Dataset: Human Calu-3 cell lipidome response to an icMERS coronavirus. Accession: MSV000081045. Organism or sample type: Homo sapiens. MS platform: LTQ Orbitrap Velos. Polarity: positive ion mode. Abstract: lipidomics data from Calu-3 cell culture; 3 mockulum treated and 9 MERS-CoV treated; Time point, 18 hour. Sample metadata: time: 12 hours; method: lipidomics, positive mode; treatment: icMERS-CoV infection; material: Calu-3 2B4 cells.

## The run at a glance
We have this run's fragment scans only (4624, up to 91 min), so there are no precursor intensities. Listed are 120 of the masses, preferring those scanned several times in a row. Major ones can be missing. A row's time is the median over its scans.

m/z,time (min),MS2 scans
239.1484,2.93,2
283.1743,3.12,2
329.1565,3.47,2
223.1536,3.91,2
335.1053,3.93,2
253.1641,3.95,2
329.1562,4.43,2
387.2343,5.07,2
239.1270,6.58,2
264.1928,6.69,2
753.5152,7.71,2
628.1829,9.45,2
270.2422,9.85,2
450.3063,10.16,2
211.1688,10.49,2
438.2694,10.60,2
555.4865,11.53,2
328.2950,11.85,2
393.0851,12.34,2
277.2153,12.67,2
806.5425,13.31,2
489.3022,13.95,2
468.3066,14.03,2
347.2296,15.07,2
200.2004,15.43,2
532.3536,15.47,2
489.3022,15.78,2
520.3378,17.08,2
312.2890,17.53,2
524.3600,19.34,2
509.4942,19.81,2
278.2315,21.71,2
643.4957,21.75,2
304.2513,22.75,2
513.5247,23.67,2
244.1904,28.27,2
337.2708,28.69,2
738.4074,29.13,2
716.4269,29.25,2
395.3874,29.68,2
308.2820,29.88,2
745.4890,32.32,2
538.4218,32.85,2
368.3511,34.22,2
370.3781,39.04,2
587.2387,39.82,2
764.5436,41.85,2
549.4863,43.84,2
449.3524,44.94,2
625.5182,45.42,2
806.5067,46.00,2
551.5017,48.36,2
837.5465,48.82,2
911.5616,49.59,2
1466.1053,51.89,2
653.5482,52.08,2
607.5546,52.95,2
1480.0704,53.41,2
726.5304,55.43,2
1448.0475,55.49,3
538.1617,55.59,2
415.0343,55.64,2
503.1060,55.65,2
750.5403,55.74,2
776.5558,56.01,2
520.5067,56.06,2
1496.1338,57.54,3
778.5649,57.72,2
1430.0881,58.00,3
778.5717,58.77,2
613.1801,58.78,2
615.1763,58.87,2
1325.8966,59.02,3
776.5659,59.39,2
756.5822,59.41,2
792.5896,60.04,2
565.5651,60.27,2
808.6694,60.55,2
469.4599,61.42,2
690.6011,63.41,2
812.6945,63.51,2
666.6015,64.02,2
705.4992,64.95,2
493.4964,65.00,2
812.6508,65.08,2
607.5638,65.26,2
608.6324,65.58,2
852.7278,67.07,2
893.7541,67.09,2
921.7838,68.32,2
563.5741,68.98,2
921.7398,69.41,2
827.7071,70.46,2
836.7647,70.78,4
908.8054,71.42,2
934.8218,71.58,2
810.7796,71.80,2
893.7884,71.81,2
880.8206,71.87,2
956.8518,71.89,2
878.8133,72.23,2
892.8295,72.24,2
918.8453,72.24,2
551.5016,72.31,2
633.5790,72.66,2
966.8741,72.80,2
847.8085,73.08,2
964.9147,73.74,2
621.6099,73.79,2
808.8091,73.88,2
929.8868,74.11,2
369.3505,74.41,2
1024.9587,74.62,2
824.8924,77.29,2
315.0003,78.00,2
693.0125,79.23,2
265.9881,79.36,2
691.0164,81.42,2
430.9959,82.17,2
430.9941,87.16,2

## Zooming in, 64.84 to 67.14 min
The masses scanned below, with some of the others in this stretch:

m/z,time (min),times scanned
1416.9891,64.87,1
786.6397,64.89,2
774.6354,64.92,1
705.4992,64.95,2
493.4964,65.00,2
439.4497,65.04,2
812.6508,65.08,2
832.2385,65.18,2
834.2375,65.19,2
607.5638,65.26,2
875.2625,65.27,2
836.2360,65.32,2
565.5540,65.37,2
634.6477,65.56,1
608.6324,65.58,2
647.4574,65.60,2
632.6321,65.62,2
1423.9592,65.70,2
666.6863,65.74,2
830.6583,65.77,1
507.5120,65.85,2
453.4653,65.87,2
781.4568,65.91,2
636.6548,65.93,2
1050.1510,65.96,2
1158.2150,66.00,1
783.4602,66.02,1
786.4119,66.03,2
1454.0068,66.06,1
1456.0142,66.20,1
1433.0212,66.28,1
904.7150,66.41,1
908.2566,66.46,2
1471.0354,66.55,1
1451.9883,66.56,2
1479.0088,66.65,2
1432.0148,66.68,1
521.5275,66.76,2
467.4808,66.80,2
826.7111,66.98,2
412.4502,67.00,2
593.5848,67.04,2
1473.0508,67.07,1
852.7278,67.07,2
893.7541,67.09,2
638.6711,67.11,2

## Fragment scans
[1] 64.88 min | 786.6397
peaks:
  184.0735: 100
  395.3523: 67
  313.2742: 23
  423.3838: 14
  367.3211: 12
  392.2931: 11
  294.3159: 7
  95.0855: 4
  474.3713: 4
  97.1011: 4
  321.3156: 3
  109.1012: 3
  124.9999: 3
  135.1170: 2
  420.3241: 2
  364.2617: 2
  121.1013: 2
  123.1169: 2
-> A weak lead: PE O-40:2, C45H88NO7P, [M+H]+.
Annotated peaks:
- m/z 423.3838 C27H51O3+
- m/z 395.3523 C25H47O3+
- m/z 392.2931 C20H43NO4P+
- m/z 367.3211 C23H43O3+
- m/z 313.2742 C19H37O3+
- m/z 294.3159 C20H40N+
- m/z 184.0735 C5H15NO4P+

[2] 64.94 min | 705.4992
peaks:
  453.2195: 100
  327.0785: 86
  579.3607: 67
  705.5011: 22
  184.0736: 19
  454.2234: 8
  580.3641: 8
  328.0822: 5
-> Ion formula probably C45H70O4P+.
Annotated peaks:
- m/z 705.5011 precursor
- m/z 579.3607 C36H52O4P+
- m/z 453.2195 C27H34O4P+
- m/z 327.0785 C18H16O4P+
Chance of each structure for C45H69O4P [M+H]+:
- tris(2-nonylphenyl) phosphate, CCCCCCCCCc1ccccc1OP(=O)(Oc1ccccc1CCCCCCCCC)Oc1ccccc1CCCCCCCCC 9%
- tris[2-(7-methyloctyl)phenyl] phosphate, CC(C)CCCCCCc1ccccc1OP(=O)(Oc1ccccc1CCCCCCC(C)C)Oc1ccccc1CCCCCCC(C)C 7%
- tris(4-nonylphenyl) phosphate, CCCCCCCCCc1ccc(OP(=O)(Oc2ccc(CCCCCCCCC)cc2)Oc2ccc(CCCCCCCCC)cc2)cc1 7%
- CCCCCCC(C)(C)c1ccc(OP(=O)(Oc2ccc(C(C)(C)CCCCCC)cc2)Oc2ccc(C(C)(C)CCCCCC)cc2)cc1 (in silico) 4%
- something else 73%

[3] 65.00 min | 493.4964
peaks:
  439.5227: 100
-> Ion formula probably C33H65O2+. This scan alone may not settle the call. Some main peaks are unassigned, so the spectrum may be mixed.

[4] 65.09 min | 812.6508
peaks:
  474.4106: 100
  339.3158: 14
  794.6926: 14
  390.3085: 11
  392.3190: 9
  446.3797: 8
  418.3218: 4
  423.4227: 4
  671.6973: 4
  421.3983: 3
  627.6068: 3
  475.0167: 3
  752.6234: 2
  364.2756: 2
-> Ion formula C47H91NO7P+; adduct and structure open. This scan alone may not settle the call.

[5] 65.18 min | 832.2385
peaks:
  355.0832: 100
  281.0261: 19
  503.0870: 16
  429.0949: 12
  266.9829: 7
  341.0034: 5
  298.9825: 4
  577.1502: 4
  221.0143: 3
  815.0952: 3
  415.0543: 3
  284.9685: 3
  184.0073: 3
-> Reads as siloxane background ion. This scan alone may not settle the call.

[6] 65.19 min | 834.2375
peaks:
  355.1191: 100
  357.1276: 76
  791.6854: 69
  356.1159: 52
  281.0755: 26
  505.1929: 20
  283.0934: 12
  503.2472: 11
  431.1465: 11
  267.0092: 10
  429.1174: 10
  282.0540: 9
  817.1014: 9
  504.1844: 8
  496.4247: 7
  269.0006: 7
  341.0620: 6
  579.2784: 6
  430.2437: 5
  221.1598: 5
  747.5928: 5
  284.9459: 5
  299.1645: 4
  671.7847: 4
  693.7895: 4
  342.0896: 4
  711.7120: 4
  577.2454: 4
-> Reads as siloxane background ion. This scan alone may not settle the call.

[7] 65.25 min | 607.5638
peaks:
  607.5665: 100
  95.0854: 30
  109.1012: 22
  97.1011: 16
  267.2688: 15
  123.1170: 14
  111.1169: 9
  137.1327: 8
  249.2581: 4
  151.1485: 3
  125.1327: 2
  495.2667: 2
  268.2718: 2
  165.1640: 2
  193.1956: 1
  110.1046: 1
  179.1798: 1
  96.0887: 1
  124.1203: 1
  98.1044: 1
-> Ion formula C39H75O4+; adduct and structure open.
Annotated peaks:
- m/z 607.5665 precursor
- m/z 267.2688 C18H35O+
- m/z 249.2581 C18H33+
- m/z 193.1956 C14H25+
- m/z 165.1640 C12H21+
- m/z 151.1485 C11H19+
- m/z 137.1327 C10H17+
- m/z 125.1327 C9H17+
- m/z 123.1170 C9H15+
- m/z 111.1169 C8H15+
- m/z 109.1012 C8H13+
- m/z 97.1011 C7H13+
- m/z 95.0854 C7H11+

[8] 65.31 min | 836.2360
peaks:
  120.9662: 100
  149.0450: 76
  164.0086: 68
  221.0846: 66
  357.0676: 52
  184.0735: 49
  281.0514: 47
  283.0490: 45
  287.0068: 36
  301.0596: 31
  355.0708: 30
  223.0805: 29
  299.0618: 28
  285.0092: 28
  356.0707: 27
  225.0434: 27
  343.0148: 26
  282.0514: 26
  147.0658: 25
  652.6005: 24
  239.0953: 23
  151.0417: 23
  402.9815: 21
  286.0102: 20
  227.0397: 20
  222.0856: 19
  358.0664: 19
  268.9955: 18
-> Formula: undetermined. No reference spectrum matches.

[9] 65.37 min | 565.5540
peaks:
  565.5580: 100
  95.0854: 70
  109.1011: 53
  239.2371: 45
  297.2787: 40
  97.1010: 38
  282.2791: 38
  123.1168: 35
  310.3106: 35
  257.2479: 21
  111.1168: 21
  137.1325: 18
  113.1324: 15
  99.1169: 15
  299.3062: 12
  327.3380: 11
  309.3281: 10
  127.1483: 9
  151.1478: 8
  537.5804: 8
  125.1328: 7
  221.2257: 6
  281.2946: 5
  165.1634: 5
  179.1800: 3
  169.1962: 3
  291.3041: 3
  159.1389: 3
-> Ion formula probably C37H73O3+. This ion alone may not settle the call.
Annotated peaks:
- m/z 565.5580 precursor
- m/z 297.2787 C19H37O2+
- m/z 291.3041 C21H39+
- m/z 257.2479 C16H33O2+
- m/z 239.2371 C16H31O+
- m/z 221.2257 C16H29+
- m/z 179.1800 C13H23+
- m/z 165.1634 C12H21+
- m/z 159.1389 C9H19O2+
- m/z 151.1478 C11H19+
- m/z 137.1325 C10H17+
- m/z 127.1483 C9H19+
- m/z 125.1328 C9H17+
- m/z 123.1168 C9H15+
- m/z 113.1324 C8H17+
- m/z 111.1168 C8H15+
- m/z 109.1011 C8H13+
- m/z 99.1169 C7H15+
- m/z 97.1010 C7H13+
- m/z 95.0854 C7H11+

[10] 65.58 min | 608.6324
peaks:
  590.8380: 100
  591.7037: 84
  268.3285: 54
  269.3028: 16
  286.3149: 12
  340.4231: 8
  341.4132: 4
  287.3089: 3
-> Ion formula C40H82NO2+; adduct and structure open. This scan alone may not settle the call. Some main peaks are unassigned, so the spectrum may be mixed.

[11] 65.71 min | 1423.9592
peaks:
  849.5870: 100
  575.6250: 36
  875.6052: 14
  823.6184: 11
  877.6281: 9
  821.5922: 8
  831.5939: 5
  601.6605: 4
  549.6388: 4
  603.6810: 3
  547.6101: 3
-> Ion formula probably C77H142NaO17P2+. This scan alone may not settle the call. Some main peaks are unassigned, so the spectrum may be mixed.

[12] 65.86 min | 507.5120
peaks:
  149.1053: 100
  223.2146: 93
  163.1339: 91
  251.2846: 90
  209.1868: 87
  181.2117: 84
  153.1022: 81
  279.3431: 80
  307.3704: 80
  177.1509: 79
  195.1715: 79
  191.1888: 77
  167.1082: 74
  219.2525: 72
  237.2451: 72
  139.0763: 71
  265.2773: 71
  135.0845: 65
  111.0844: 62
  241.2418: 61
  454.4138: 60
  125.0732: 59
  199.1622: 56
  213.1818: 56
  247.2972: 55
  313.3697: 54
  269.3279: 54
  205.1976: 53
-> Ion formula probably C34H67O2+. This scan alone may not settle the call.

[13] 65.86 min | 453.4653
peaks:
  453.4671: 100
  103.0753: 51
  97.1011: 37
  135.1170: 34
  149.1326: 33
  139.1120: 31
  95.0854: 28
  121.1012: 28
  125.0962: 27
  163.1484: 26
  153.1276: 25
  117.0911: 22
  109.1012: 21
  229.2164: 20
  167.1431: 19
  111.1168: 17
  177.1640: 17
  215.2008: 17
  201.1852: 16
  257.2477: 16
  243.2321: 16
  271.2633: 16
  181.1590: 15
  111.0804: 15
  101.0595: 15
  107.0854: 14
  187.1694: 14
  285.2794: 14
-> [M+H]+ of C30H60O2; a weak lead is methyl nonacosanoate, CCCCCCCCCCCCCCCCCCCCCCCCCCCCC(=O)OC or something close to it. Class: Fatty Acyls.
Annotated peaks:
- m/z 453.4671 precursor
- m/z 285.2794 C18H37O2+
- m/z 271.2633 C17H35O2+
- m/z 257.2477 C16H33O2+
- m/z 243.2321 C15H31O2+
- m/z 229.2164 C14H29O2+
- m/z 215.2008 C13H27O2+
- m/z 201.1852 C12H25O2+
- m/z 187.1694 C11H23O2+
- m/z 181.1590 C12H21O+
- m/z 177.1640 C13H21+
- m/z 167.1431 C11H19O+
- m/z 163.1484 C12H19+
- m/z 153.1276 C10H17O+
- m/z 149.1326 C11H17+
- m/z 139.1120 C9H15O+
- m/z 135.1170 C10H15+
- m/z 125.0962 C8H13O+
- m/z 121.1012 C9H13+
- m/z 117.0911 C6H13O2+
- m/z 111.1168 C8H15+
- m/z 111.0804 C7H11O+
- m/z 109.1012 C8H13+
- m/z 107.0854 C8H11+
- m/z 103.0753 C5H11O2+
- m/z 101.0595 C5H9O2+
- m/z 97.1011 C7H13+
- m/z 95.0854 C7H11+
Chance of each structure for C30H60O2 [M+H]+:
- methyl nonacosanoate, CCCCCCCCCCCCCCCCCCCCCCCCCCCCC(=O)OC 37%
- ethyl octacosanoate, CCCCCCCCCCCCCCCCCCCCCCCCCCCC(=O)OCC 6%
- Octyl docosanoate, CCCCCCCCCCCCCCCCCCCCCC(=O)OCCCCCCCC 4%
- something else 53%

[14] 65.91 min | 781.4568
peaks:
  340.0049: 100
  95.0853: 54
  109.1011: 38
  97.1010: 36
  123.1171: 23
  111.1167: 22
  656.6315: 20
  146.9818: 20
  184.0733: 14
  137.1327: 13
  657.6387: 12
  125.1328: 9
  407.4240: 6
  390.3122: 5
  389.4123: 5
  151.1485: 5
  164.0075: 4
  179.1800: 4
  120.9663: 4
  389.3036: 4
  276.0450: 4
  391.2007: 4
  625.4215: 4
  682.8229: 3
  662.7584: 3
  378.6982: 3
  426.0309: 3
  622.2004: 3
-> Low-mass fragments fit 137.1327 C10H17+, 125.1328 C9H17+, 123.1171 C9H15+, 111.1167 C8H15+, 109.1011 C8H13+, 97.1010 C7H13+, 95.0853 C7H11+. Formula: undetermined. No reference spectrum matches.

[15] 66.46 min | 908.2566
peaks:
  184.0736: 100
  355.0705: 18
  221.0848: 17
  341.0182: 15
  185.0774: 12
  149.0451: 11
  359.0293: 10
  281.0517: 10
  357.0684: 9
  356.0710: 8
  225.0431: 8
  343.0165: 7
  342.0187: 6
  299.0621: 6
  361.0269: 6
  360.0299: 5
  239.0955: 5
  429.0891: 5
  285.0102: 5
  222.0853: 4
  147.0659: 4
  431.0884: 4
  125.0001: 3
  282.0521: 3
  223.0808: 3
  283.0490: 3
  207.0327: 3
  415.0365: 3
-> Reads as siloxane background ion.

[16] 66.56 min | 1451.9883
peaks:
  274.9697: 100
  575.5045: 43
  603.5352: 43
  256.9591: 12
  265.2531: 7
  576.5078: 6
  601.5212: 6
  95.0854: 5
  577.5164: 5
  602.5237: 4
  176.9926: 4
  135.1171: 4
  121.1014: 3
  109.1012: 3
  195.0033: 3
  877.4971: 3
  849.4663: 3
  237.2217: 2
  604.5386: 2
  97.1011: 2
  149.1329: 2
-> Likely formula C79H146O17P2 ([M+Na]+, ion C79H146NaO17P2+).
Annotated peaks:
- m/z 274.9697 C3H10NaO9P2+
- m/z 265.2531 C18H33O+
- m/z 256.9591 C3H8NaO8P2+
- m/z 176.9926 C3H7NaO5P+
- m/z 95.0854 C7H11+

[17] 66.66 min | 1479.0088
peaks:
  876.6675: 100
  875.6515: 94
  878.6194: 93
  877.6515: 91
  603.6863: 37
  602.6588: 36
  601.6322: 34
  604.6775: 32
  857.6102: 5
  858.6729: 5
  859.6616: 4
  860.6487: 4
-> Ion formula probably C81H148NaO17P2+. What was isolated is the M+1 isotope of that ion.

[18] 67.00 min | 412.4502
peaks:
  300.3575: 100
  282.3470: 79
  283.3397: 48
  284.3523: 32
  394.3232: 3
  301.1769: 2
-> Ion formula probably C27H58NO+. This scan alone may not settle the call. Some main peaks are unassigned, so the spectrum may be mixed.

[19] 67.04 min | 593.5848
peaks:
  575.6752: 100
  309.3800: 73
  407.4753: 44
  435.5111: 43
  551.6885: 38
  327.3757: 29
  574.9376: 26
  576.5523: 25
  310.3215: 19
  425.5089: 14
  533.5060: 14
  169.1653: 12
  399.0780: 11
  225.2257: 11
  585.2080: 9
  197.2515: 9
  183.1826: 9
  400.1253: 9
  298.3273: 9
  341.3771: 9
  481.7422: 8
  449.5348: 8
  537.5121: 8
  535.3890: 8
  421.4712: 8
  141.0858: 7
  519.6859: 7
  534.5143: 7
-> Ion formula probably C39H77O3+. This scan alone may not settle the call.

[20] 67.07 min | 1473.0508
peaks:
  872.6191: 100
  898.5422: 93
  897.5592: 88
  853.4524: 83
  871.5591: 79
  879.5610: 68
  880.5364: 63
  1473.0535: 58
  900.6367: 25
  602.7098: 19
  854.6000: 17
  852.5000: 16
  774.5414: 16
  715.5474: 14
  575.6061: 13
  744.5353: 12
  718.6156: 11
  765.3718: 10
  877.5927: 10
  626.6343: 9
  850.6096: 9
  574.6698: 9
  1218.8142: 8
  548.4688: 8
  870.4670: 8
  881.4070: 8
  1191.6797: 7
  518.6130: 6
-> Ion formula probably C81H152NO17P2+. This scan alone may not settle the call. Some main peaks are unassigned, so the spectrum may be mixed.

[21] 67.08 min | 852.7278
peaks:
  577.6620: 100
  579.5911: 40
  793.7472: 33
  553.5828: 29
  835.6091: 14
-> Ion formula probably C51H98NO8+. This scan alone may not settle the call.

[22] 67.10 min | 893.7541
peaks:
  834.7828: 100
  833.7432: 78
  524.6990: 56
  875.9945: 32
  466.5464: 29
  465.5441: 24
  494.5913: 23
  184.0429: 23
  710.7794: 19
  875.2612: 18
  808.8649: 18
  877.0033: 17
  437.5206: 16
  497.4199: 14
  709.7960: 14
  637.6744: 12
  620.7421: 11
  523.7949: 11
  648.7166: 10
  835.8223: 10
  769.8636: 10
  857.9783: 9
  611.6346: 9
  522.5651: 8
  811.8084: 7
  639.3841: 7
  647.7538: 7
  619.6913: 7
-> Ion formula probably C53H101N2O8+. This ion alone may not settle the call.

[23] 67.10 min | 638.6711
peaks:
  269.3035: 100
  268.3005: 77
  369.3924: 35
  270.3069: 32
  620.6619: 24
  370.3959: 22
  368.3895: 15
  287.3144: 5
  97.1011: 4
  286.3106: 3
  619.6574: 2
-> Ion formula probably C42H86NO2+. What was isolated is the M+2 isotope of that ion.

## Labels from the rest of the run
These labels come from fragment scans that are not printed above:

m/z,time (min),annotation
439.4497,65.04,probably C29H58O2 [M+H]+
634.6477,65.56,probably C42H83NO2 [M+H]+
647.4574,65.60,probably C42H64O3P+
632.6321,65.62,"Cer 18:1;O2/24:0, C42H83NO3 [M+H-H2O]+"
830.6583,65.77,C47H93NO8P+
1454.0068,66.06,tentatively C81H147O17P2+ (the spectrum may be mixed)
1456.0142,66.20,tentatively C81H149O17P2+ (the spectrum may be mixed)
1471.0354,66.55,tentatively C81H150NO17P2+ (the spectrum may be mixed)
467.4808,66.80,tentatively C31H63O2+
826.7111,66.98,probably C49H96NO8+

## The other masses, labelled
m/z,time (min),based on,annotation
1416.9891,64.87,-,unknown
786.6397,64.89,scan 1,"tentatively PE O-40:2, C45H88NO7P [M+H]+"
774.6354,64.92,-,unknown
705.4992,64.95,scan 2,tentatively C45H70O4P+
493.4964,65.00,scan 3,tentatively C33H65O2+ (the spectrum may be mixed)
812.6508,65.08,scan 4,probably C47H91NO7P+
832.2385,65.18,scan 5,probably a siloxane background ion
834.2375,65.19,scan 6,probably a siloxane background ion
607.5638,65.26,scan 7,C39H75O4+
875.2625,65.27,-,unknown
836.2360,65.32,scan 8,unknown
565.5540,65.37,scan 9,tentatively C37H73O3+
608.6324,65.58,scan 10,probably C40H82NO2+ (the spectrum may be mixed)
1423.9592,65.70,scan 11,tentatively C77H142NaO17P2+ (the spectrum may be mixed)
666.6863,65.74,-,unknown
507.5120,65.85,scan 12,tentatively C34H67O2+
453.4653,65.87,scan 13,"tentatively methyl nonacosanoate or an isomer, C30H60O2 [M+H]+"
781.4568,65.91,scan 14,unknown
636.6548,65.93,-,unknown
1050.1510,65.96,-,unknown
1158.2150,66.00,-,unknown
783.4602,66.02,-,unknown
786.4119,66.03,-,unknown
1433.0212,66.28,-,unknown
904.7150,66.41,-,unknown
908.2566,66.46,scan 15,probably a siloxane background ion
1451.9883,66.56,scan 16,probably C79H146O17P2 [M+Na]+
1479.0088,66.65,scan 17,perhaps an isotope peak of C81H148NaO17P2+
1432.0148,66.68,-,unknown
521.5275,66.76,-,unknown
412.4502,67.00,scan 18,tentatively C27H58NO+ (the spectrum may be mixed)
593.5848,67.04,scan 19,tentatively C39H77O3+
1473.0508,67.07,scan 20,tentatively C81H152NO17P2+ (the spectrum may be mixed)
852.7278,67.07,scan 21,tentatively C51H98NO8+
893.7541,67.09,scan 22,tentatively C53H101N2O8+
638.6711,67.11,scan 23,perhaps an isotope peak of C42H86NO2+